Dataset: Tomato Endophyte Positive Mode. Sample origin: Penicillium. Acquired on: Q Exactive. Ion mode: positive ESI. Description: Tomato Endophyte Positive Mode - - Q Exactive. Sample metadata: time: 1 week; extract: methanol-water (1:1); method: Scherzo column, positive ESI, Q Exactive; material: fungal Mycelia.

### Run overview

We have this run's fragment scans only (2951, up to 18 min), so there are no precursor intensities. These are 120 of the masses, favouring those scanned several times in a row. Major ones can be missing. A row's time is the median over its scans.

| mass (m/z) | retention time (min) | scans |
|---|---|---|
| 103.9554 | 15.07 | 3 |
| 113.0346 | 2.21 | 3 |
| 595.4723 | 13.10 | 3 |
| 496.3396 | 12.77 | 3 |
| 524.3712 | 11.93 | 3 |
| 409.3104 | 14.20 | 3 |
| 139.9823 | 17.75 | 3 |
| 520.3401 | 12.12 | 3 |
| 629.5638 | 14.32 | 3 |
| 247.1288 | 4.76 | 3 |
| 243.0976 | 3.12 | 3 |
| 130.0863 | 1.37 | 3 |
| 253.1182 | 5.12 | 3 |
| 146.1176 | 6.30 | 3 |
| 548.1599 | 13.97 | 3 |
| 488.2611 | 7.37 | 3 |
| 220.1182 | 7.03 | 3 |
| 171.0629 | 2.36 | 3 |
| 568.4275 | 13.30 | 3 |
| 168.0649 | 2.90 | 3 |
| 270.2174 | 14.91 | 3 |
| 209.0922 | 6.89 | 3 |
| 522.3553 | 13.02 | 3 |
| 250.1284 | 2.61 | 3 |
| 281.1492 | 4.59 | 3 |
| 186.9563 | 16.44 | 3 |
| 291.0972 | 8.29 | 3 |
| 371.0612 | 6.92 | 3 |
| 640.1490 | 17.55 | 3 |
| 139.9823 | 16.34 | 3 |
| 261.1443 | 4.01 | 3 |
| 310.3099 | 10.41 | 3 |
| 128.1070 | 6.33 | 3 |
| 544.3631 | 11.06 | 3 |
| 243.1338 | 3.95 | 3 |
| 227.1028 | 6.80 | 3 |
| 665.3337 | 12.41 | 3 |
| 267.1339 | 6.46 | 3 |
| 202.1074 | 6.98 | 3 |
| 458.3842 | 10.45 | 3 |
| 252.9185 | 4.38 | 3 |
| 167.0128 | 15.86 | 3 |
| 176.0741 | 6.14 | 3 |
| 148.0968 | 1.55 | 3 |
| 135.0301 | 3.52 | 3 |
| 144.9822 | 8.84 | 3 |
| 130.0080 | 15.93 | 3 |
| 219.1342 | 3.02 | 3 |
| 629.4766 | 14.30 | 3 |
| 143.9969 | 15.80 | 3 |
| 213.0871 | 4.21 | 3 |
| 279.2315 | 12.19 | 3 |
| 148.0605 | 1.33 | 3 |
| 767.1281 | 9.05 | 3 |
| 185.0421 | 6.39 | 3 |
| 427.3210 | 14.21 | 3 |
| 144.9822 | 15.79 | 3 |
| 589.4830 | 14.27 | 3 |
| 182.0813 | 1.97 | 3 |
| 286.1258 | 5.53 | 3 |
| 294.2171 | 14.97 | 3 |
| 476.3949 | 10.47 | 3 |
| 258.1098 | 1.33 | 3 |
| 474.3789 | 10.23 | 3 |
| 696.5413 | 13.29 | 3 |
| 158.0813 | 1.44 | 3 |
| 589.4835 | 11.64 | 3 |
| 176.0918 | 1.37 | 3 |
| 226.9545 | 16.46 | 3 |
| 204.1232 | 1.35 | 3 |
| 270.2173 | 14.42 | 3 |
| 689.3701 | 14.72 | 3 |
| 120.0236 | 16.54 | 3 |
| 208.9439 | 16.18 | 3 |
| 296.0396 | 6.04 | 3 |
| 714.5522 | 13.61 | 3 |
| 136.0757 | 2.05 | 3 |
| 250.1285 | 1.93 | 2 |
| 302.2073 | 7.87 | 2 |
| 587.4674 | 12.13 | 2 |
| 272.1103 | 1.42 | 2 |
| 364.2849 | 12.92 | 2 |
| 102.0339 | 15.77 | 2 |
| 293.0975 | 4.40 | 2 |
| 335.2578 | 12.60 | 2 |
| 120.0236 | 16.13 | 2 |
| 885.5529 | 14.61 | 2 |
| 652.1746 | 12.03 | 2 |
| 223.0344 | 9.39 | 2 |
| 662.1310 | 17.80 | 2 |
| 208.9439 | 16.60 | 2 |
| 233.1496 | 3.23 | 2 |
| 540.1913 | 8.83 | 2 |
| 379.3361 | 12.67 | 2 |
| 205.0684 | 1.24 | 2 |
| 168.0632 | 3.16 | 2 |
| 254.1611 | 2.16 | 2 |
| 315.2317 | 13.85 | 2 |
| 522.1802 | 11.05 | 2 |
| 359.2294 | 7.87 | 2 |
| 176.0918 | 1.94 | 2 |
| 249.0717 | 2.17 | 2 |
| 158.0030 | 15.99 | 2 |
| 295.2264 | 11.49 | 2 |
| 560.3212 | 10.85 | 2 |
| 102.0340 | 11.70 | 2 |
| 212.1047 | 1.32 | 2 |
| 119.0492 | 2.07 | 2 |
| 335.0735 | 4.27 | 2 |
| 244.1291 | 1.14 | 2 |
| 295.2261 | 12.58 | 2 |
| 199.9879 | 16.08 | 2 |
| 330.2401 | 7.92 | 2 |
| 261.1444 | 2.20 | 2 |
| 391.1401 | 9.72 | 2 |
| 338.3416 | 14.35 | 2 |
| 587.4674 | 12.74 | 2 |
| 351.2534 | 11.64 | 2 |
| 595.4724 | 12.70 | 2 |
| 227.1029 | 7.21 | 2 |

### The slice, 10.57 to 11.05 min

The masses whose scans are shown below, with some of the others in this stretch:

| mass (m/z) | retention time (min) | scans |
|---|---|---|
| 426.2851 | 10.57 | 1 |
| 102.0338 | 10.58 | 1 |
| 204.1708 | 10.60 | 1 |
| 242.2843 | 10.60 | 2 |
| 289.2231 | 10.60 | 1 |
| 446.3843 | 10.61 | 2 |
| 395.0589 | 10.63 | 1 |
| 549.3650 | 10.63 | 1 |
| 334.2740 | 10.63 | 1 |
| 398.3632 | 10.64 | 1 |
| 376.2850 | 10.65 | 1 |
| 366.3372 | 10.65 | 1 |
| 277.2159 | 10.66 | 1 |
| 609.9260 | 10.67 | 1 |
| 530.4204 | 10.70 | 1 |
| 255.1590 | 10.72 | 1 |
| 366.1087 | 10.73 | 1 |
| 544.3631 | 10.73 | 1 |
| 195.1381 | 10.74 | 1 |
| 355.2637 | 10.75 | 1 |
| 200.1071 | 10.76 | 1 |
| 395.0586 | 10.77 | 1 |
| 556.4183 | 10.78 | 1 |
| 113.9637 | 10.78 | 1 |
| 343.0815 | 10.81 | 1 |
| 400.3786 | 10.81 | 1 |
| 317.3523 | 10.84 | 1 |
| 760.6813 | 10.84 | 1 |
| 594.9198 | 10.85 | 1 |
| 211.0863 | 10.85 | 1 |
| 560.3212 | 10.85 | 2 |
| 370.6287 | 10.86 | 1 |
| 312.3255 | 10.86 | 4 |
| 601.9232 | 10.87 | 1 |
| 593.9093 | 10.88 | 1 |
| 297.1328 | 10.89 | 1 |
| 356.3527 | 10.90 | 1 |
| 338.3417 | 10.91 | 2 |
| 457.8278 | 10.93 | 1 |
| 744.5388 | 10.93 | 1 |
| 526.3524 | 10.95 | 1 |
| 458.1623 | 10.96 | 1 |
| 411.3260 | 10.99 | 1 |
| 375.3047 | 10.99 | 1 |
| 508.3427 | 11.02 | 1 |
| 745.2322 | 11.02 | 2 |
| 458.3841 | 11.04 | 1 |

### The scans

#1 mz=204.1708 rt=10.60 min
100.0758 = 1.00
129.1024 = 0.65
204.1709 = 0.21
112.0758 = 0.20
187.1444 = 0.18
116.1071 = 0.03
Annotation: C9H22N3O2+; most likely C9H21N3O2 as [M+H]+. No structure assigned.
Assigned peaks:
100.0758: C5H10NO+
112.0758: C6H10NO+
129.1024: C6H13N2O+
187.1444: C9H19N2O2+
204.1709: C9H22N3O2+ (precursor)

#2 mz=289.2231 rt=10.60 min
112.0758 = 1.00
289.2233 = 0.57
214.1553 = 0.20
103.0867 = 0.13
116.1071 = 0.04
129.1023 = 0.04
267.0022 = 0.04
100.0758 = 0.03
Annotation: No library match. Ranked ion formulas (unconfirmed): C13H29N4O3+, score 0.55. The first would be C13H28N4O3 as [M+H]+. If C13H29N4O3+: assigned product ions: 214.1553 C10H20N3O2+, 116.1071 C6H14NO+, 112.0758 C6H10NO+, 103.0867 C4H11N2O+.

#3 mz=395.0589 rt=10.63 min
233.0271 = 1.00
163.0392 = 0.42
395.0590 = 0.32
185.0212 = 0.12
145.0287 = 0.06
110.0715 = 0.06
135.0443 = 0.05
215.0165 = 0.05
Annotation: Tentatively 2-O-caffeoylglucaric acid, O=C(C=Cc1ccc(O)c(O)c1)OC(C(=O)O)C(O)C(O)C(O)C(=O)O or a related isomer (C15H16O11, [M+Na]+). Likely class: Organooxygen compounds.
Assigned peaks:
135.0443: C8H7O2+
145.0287: C9H5O2+
163.0392: C9H7O3+
185.0212: C9H6NaO3+
215.0165: C6H8NaO7+
233.0271: C6H10NaO8+
395.0590: C15H16NaO11+ (precursor)
Structure candidates for C15H16O11 [M+Na]+, most likely first:
2-O-caffeoylglucaric acid, O=C(C=Cc1ccc(O)c(O)c1)OC(C(=O)O)C(O)C(O)C(O)C(=O)O, p=40%
O=C(C=Cc1ccc(O)c(O)c1)OC(=O)C(O)C(O)C(O)C(O)C(=O)O, p=4%
none of these, p=56%

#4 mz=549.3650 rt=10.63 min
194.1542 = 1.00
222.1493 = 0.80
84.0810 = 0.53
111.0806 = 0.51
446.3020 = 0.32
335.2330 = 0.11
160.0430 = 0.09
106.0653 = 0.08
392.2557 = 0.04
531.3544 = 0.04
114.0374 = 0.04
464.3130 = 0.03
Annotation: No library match. Ranked ion formulas (unconfirmed): C29H49N4O6+, score 0.80. The first would be C29H48N4O6 as [M+H]+. If C29H49N4O6+: fragments: 531.3544 C29H47N4O5+, 446.3020 C25H40N3O4+, 392.2557 C21H34N3O4+, 335.2330 C19H31N2O3+, 222.1493 C13H20NO2+, 194.1542 C12H20NO+, 111.0806 C7H11O+, 106.0653 C7H8N+, 84.0810 C5H10N+.

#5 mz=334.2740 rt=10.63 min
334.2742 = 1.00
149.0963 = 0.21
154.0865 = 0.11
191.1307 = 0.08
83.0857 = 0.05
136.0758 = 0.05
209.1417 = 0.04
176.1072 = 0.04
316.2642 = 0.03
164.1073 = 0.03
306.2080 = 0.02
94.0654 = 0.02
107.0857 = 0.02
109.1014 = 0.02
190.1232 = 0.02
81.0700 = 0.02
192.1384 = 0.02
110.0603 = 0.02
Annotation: C21H36NO2+; most likely C21H35NO2 as [M+H]+. No structure assigned.
Assigned peaks:
81.0700: C6H9+
83.0857: C6H11+
94.0654: C6H8N+
107.0857: C8H11+
109.1014: C8H13+
110.0603: C6H8NO+
136.0758: C8H10NO+
149.0963: C10H13O+
154.0865: C8H12NO2+
164.1073: C10H14NO+
176.1072: C11H14NO+
190.1232: C12H16NO+
191.1307: C12H17NO+•
192.1384: C12H18NO+
209.1417: C12H19NO2+•
316.2642: C21H34NO+
334.2742: C21H36NO2+ (precursor)

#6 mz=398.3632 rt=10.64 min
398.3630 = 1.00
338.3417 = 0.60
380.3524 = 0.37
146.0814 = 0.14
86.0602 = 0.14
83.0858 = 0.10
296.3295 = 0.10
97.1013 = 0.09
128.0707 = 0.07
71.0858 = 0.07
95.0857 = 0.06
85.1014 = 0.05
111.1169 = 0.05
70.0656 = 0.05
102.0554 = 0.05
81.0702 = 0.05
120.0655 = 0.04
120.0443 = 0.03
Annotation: Composition C24H48NO3+; not identified further.
Assigned peaks:
70.0656: C4H8N+
71.0858: C5H11+
81.0702: C6H9+
83.0858: C6H11+
85.1014: C6H13+
86.0602: C4H8NO+
95.0857: C7H11+
97.1013: C7H13+
102.0554: C4H8NO2+
111.1169: C8H15+
120.0655: C4H10NO3+
128.0707: C6H10NO2+
146.0814: C6H12NO3+
338.3417: C22H44NO+
380.3524: C24H46NO2+
398.3630: C24H48NO3+ (precursor)

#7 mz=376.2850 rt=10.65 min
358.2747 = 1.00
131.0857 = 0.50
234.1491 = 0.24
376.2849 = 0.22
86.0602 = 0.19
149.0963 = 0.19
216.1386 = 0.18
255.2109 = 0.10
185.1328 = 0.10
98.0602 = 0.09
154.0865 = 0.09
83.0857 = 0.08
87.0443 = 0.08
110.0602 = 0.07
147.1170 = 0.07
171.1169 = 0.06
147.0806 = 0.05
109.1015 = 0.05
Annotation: Composition C23H38NO3+; not identified further.
Assigned peaks:
83.0857: C6H11+
86.0602: C4H8NO+
87.0443: C4H7O2+
98.0602: C5H8NO+
109.1015: C8H13+
110.0602: C6H8NO+
131.0857: C10H11+
147.0806: C10H11O+
147.1170: C11H15+
149.0963: C10H13O+
154.0865: C8H12NO2+
171.1169: C13H15+
185.1328: C14H17+
216.1386: C14H18NO+
234.1491: C14H20NO2+
255.2109: C19H27+
358.2747: C23H36NO2+
376.2849: C23H38NO3+ (precursor)

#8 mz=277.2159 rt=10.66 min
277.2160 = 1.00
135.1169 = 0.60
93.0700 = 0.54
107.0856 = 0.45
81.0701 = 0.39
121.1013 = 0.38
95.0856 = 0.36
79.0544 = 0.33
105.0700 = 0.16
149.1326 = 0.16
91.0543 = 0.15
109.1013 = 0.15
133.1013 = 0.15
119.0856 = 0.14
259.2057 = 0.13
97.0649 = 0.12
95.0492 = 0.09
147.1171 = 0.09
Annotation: Composition C18H29O2+; not identified further.
Assigned peaks:
79.0544: C6H7+
81.0701: C6H9+
91.0543: C7H7+
93.0700: C7H9+
95.0492: C6H7O+
95.0856: C7H11+
97.0649: C6H9O+
105.0700: C8H9+
107.0856: C8H11+
109.1013: C8H13+
119.0856: C9H11+
121.1013: C9H13+
133.1013: C10H13+
135.1169: C10H15+
147.1171: C11H15+
149.1326: C11H17+
259.2057: C18H27O+
277.2160: C18H29O2+ (precursor)

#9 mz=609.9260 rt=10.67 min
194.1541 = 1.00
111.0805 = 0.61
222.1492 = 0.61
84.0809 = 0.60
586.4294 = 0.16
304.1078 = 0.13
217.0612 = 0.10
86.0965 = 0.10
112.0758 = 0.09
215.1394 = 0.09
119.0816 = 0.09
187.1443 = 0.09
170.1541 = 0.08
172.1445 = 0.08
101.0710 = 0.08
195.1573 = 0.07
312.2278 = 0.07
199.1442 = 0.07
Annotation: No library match. No confident formula. Fragments with one fitting formula: 172.1445 C8H18N3O+, 170.1541 C10H20NO+, 119.0816 C4H11N2O2+, 112.0758 C6H10NO+, 111.0805 C7H11O+, 101.0710 C4H9N2O+, 86.0965 C5H12N+, 84.0809 C5H10N+.

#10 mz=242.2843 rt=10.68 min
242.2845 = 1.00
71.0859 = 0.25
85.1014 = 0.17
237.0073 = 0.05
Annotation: Composition C16H36N+; not identified further. Likely class: Organonitrogen compounds.
Assigned peaks:
71.0859: C5H11+
85.1014: C6H13+
242.2845: C16H36N+ (precursor)

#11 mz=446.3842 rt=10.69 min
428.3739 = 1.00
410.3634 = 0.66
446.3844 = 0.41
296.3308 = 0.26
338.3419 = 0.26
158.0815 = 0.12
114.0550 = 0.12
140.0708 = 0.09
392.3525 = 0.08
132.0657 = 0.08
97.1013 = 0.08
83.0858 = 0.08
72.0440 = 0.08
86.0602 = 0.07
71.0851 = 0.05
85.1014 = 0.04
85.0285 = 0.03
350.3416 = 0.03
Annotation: C25H52NO5+; most likely C25H51NO5 as [M+H]+. No structure assigned.
Assigned peaks:
71.0851: C5H11+
72.0440: C3H6NO+
83.0858: C6H11+
86.0602: C4H8NO+
97.1013: C7H13+
114.0550: C5H8NO2+
132.0657: C5H10NO3+
140.0708: C7H10NO2+
158.0815: C7H12NO3+
296.3308: C20H42N+
338.3419: C22H44NO+
392.3525: C25H46NO2+
410.3634: C25H48NO3+
428.3739: C25H50NO4+
446.3844: C25H52NO5+ (precursor)

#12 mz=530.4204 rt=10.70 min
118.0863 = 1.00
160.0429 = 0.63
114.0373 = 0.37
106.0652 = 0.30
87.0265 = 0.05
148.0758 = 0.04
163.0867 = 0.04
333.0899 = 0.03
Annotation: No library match. No confident formula. Fragments with one fitting formula: 118.0863 C5H12NO2+, 106.0652 C7H8N+.

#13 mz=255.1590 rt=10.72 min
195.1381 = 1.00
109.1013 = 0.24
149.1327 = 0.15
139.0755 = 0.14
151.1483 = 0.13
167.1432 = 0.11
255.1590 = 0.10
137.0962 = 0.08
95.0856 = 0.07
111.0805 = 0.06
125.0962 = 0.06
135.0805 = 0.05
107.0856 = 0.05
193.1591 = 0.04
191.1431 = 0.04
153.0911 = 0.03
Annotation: Composition C14H23O4+; not identified further.
Assigned peaks:
95.0856: C7H11+
107.0856: C8H11+
109.1013: C8H13+
111.0805: C7H11O+
125.0962: C8H13O+
135.0805: C9H11O+
137.0962: C9H13O+
139.0755: C8H11O2+
149.1327: C11H17+
151.1483: C11H19+
167.1432: C11H19O+
193.1591: C13H21O+
195.1381: C12H19O2+
255.1590: C14H23O4+ (precursor)

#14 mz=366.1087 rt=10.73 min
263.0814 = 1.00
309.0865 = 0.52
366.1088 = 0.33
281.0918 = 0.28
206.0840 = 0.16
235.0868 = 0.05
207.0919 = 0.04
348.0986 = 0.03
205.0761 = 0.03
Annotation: C19H16N3O5+; most likely C19H15N3O5 as [M+H]+. No structure assigned.
Assigned peaks:
206.0840: C14H10N2+•
235.0868: C15H11N2O+
263.0814: C16H11N2O2+
281.0918: C16H13N2O3+
309.0865: C17H13N2O4+
366.1088: C19H16N3O5+ (precursor)
Structure candidates for C19H15N3O5 [M+H]+, most likely first:
O=C(O)CNC(=O)c1cc2c([nH]c3ccccc32)c(-c2ccc(CO)o2)n1 (in silico), p=18%
none of these, p=82%

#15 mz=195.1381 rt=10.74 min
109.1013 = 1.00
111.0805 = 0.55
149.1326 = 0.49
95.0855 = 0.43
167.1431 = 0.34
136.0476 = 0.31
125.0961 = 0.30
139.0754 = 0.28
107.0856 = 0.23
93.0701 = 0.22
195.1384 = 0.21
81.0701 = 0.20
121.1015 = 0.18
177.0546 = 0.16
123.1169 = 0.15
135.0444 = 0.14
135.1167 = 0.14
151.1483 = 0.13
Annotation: Composition C12H19O2+; not identified further.
Assigned peaks:
81.0701: C6H9+
93.0701: C7H9+
95.0855: C7H11+
107.0856: C8H11+
109.1013: C8H13+
111.0805: C7H11O+
121.1015: C9H13+
123.1169: C9H15+
125.0961: C8H13O+
135.1167: C10H15+
139.0754: C8H11O2+
149.1326: C11H17+
151.1483: C11H19+
167.1431: C11H19O+
195.1384: C12H19O2+ (precursor)

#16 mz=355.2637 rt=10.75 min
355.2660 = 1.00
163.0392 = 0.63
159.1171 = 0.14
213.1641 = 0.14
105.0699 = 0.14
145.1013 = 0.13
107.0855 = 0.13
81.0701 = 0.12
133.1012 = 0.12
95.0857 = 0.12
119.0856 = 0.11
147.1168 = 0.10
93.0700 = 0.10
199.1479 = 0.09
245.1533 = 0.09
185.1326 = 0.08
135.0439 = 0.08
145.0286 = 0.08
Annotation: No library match. No confident formula. Fragments with one fitting formula: 159.1171 C12H15+, 147.1168 C11H15+, 145.1013 C11H13+, 133.1012 C10H13+, 119.0856 C9H11+, 107.0855 C8H11+, 105.0699 C8H9+, 95.0857 C7H11+, 93.0700 C7H9+, 81.0701 C6H9+.

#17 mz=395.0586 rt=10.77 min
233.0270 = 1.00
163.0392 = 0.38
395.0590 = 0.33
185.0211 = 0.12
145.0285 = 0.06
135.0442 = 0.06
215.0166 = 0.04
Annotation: Tentatively 2-O-caffeoylglucaric acid, O=C(C=Cc1ccc(O)c(O)c1)OC(C(=O)O)C(O)C(O)C(O)C(=O)O or a related isomer (C15H16O11, [M+Na]+). Likely class: Organooxygen compounds.
Assigned peaks:
135.0442: C8H7O2+
145.0285: C9H5O2+
163.0392: C9H7O3+
185.0211: C9H6NaO3+
215.0166: C6H8NaO7+
233.0270: C6H10NaO8+
395.0590: C15H16NaO11+ (precursor)
Structure candidates for C15H16O11 [M+Na]+, most likely first:
2-O-caffeoylglucaric acid, O=C(C=Cc1ccc(O)c(O)c1)OC(C(=O)O)C(O)C(O)C(O)C(=O)O, p=40%
O=C(C=Cc1ccc(O)c(O)c1)OC(=O)C(O)C(O)C(O)C(O)C(=O)O, p=4%
none of these, p=56%

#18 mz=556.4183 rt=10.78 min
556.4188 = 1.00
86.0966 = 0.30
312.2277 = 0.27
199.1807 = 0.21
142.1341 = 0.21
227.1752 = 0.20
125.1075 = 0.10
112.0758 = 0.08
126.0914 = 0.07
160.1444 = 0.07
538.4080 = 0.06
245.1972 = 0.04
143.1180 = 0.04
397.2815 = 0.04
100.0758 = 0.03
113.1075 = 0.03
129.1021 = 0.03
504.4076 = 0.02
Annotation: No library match. No confident formula. Mass differences fit H2O to 538.4080. Fragments with one fitting formula: 160.1444 C7H18N3O+, 143.1180 C7H15N2O+, 142.1341 C7H16N3+, 129.1021 C6H13N2O+, 126.0914 C7H12NO+, 125.1075 C7H13N2+, 113.1075 C6H13N2+, 112.0758 C6H10NO+, 100.0758 C5H10NO+, 86.0966 C5H12N+.

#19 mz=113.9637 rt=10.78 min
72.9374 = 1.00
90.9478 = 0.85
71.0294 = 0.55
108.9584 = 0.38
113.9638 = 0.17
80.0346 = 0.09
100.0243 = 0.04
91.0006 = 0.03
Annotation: Reads as iron adduct ion (FeC2H4NO+).

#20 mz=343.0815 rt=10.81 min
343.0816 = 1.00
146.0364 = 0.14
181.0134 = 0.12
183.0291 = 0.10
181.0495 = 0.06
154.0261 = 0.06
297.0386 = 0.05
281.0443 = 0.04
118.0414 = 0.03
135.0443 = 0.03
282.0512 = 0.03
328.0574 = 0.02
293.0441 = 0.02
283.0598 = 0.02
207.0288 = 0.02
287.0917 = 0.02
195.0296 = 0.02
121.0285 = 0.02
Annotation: C18H15O7+; most likely C18H14O7 as [M+H]+. No structure assigned.
Assigned peaks:
118.0414: C8H6O+•
121.0285: C7H5O2+
135.0443: C8H7O2+
146.0364: C9H6O2+•
154.0261: C7H6O4+•
181.0134: C8H5O5+
181.0495: C9H9O4+
183.0291: C8H7O5+
195.0296: C9H7O5+
207.0288: C10H7O5+
281.0443: C16H9O5+
283.0598: C16H11O5+
287.0917: C16H15O5+
293.0441: C17H9O5+
297.0386: C16H9O6+
328.0574: C17H12O7+•
343.0816: C18H15O7+ (precursor)
Structure candidates for C18H14O7 [M+H]+, most likely first:
COc1cc(O)c2c(=O)c(-c3ccc4c(c3)OCO4)coc2c1OC, p=5%
7-hydroxy-5,6-dimethoxy-2',3'-methylenedioxy isoflavone, COc1c(O)cc2occ(-c3cccc4c3OCO4)c(=O)c2c1OC, p=4%
COc1cc2occ(-c3cccc4c3OCO4)c(=O)c2c(O)c1OC (in silico), p=4%
none of these, p=87%

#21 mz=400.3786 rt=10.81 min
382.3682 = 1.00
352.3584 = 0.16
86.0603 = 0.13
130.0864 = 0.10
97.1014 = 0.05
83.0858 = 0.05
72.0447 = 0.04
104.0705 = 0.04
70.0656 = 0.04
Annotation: C24H50NO3+; most likely C24H49NO3 as [M+H]+. No structure assigned.
Assigned peaks:
83.0858: C6H11+
86.0603: C4H8NO+
97.1014: C7H13+
130.0864: C6H12NO2+
352.3584: C23H46NO+
382.3682: C24H48NO2+

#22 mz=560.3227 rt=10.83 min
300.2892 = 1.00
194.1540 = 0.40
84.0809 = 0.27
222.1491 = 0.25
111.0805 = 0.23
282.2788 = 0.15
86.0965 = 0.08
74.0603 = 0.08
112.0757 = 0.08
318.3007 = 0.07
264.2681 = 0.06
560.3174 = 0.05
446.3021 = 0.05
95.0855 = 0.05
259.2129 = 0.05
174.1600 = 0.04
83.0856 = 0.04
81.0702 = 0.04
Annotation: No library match. Ranked ion formulas (unconfirmed): C31H46NO8+, score 0.66. If C31H46NO8+: assigned product ions: 300.2892 C18H38NO2+, 282.2788 C18H36NO+, 264.2681 C18H34N+, 222.1491 C13H20NO2+, 194.1540 C12H20NO+, 111.0805 C7H11O+, 95.0855 C7H11+, 83.0856 C6H11+, 81.0702 C6H9+.

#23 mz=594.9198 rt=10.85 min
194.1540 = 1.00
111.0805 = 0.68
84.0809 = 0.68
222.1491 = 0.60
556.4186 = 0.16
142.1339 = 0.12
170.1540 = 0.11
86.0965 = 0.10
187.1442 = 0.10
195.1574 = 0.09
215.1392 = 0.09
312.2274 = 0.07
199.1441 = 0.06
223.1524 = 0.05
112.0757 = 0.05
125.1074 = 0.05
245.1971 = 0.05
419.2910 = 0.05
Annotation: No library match. No confident formula. Fragments with one fitting formula: 170.1540 C10H20NO+, 142.1339 C7H16N3+, 125.1074 C7H13N2+, 112.0757 C6H10NO+, 111.0805 C7H11O+, 86.0965 C5H12N+, 84.0809 C5H10N+.

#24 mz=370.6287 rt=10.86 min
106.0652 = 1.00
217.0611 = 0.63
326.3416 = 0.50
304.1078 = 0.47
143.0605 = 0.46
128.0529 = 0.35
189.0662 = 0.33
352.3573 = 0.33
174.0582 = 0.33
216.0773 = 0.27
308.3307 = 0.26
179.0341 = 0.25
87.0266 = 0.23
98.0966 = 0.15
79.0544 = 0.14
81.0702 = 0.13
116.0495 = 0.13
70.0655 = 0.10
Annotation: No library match. No confident formula. Fragments with one fitting formula: 143.0605 C9H7N2+, 116.0495 C8H6N+, 106.0652 C7H8N+, 98.0966 C6H12N+, 81.0702 C6H9+, 79.0544 C6H7+, 70.0655 C4H8N+.

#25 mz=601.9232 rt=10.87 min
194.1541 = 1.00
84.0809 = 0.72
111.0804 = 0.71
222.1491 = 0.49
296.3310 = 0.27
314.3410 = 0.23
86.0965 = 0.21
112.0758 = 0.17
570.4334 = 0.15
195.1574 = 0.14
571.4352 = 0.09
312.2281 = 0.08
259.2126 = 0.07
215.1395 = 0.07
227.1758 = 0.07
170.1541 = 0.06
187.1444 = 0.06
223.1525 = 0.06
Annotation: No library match. No confident formula. Fragments with one fitting formula: 170.1541 C10H20NO+, 112.0758 C6H10NO+, 111.0804 C7H11O+, 86.0965 C5H12N+, 84.0809 C5H10N+.

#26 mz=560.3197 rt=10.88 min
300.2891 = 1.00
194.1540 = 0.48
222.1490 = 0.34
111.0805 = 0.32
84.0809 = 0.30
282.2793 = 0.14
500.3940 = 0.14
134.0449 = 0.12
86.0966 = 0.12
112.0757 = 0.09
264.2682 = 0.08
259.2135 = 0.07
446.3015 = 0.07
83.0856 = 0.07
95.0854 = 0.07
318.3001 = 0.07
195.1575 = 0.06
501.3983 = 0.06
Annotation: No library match. Ranked ion formulas (unconfirmed): C29H47NNaO8+, score 0.26. Fragments with one fitting formula: 112.0757 C6H10NO+, 111.0805 C7H11O+, 95.0854 C7H11+, 86.0966 C5H12N+, 84.0809 C5H10N+, 83.0856 C6H11+.

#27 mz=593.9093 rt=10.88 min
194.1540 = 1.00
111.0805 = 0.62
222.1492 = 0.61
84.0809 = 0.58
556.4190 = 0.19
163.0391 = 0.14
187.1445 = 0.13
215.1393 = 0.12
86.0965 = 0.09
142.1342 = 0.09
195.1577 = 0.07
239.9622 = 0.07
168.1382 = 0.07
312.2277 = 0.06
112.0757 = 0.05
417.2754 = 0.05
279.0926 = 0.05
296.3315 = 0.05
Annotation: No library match. No confident formula. Fragments with one fitting formula: 168.1382 C10H18NO+, 142.1342 C7H16N3+, 112.0757 C6H10NO+, 111.0805 C7H11O+, 86.0965 C5H12N+, 84.0809 C5H10N+.

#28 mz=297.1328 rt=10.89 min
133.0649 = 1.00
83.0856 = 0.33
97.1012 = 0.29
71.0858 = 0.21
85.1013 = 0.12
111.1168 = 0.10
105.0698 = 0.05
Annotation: Ion formula probably C15H21O6+.
Assigned peaks:
71.0858: C5H11+
83.0856: C6H11+
85.1013: C6H13+
97.1012: C7H13+
105.0698: C8H9+
111.1168: C8H15+
133.0649: C9H9O+

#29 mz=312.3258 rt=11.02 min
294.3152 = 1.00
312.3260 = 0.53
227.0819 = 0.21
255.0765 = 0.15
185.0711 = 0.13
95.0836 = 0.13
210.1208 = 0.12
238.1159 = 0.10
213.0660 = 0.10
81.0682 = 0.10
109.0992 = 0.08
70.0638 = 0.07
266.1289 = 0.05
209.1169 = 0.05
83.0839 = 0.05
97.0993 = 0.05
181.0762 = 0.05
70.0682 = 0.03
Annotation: C20H42NO+; most likely C20H41NO as [M+H]+. No structure assigned.
Assigned peaks:
294.3152: C20H40N+
312.3260: C20H42NO+ (precursor)

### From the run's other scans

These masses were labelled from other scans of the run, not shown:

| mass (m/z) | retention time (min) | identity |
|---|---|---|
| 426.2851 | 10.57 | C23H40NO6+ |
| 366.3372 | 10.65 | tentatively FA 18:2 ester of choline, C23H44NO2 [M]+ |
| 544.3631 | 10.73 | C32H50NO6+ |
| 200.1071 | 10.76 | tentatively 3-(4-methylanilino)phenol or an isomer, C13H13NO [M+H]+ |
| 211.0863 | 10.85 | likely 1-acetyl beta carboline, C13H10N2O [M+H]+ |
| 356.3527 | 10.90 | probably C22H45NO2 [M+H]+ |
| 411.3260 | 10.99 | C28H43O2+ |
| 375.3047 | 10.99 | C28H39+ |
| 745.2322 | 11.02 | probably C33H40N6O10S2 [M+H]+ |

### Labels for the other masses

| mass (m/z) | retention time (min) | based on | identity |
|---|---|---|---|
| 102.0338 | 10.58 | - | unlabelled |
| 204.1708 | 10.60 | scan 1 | probably C9H21N3O2 [M+H]+ |
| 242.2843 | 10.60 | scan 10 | C16H36N+ |
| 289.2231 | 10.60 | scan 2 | unlabelled |
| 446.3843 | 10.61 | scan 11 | probably C25H51NO5 [M+H]+ |
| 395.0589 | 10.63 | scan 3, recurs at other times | tentatively 2-O-caffeoylglucaric acid or an isomer, C15H16O11 [M+Na]+ (perhaps background, or a peak's tail) |
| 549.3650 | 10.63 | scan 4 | unlabelled |
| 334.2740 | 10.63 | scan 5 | probably C21H35NO2 [M+H]+ |
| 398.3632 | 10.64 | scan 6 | C24H48NO3+ |
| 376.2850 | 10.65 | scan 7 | C23H38NO3+ |
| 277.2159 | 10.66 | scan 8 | C18H29O2+ |
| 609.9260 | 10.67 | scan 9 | unlabelled |
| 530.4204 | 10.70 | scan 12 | unlabelled |
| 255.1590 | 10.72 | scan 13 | C14H23O4+ |
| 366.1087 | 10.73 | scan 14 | probably C19H15N3O5 [M+H]+ |
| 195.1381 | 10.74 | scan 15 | C12H19O2+ |
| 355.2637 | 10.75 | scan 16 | unlabelled |
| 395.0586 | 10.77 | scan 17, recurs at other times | tentatively 2-O-caffeoylglucaric acid or an isomer, C15H16O11 [M+Na]+ (perhaps background, or a peak's tail) |
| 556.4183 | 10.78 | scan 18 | unlabelled |
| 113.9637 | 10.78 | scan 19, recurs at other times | probably an iron adduct ion (perhaps background, or a peak's tail) |
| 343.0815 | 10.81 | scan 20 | probably C18H14O7 [M+H]+ |
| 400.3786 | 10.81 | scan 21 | probably C24H49NO3 [M+H]+ |
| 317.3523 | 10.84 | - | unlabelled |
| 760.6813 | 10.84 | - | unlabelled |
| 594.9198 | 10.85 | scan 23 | unlabelled |
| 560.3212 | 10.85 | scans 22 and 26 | unlabelled |
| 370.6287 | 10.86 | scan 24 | unlabelled |
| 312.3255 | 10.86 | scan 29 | probably C20H41NO [M+H]+ |
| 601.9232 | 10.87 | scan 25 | unlabelled |
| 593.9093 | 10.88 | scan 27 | unlabelled |
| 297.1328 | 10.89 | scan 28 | tentatively C15H21O6+ |
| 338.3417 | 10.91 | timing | probably [M+H-H2O]+ of the molecule that gives 356.3527 (C22H45NO2) |
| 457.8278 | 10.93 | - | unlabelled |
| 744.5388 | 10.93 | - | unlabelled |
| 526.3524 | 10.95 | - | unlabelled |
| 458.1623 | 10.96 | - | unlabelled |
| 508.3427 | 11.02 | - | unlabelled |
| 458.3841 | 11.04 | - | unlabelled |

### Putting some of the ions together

- At 10.90 min, 2 masses probably come from one molecule, C22H45NO2: 356.3527 [M+H]+ and 338.3417 [M+H-H2O]+.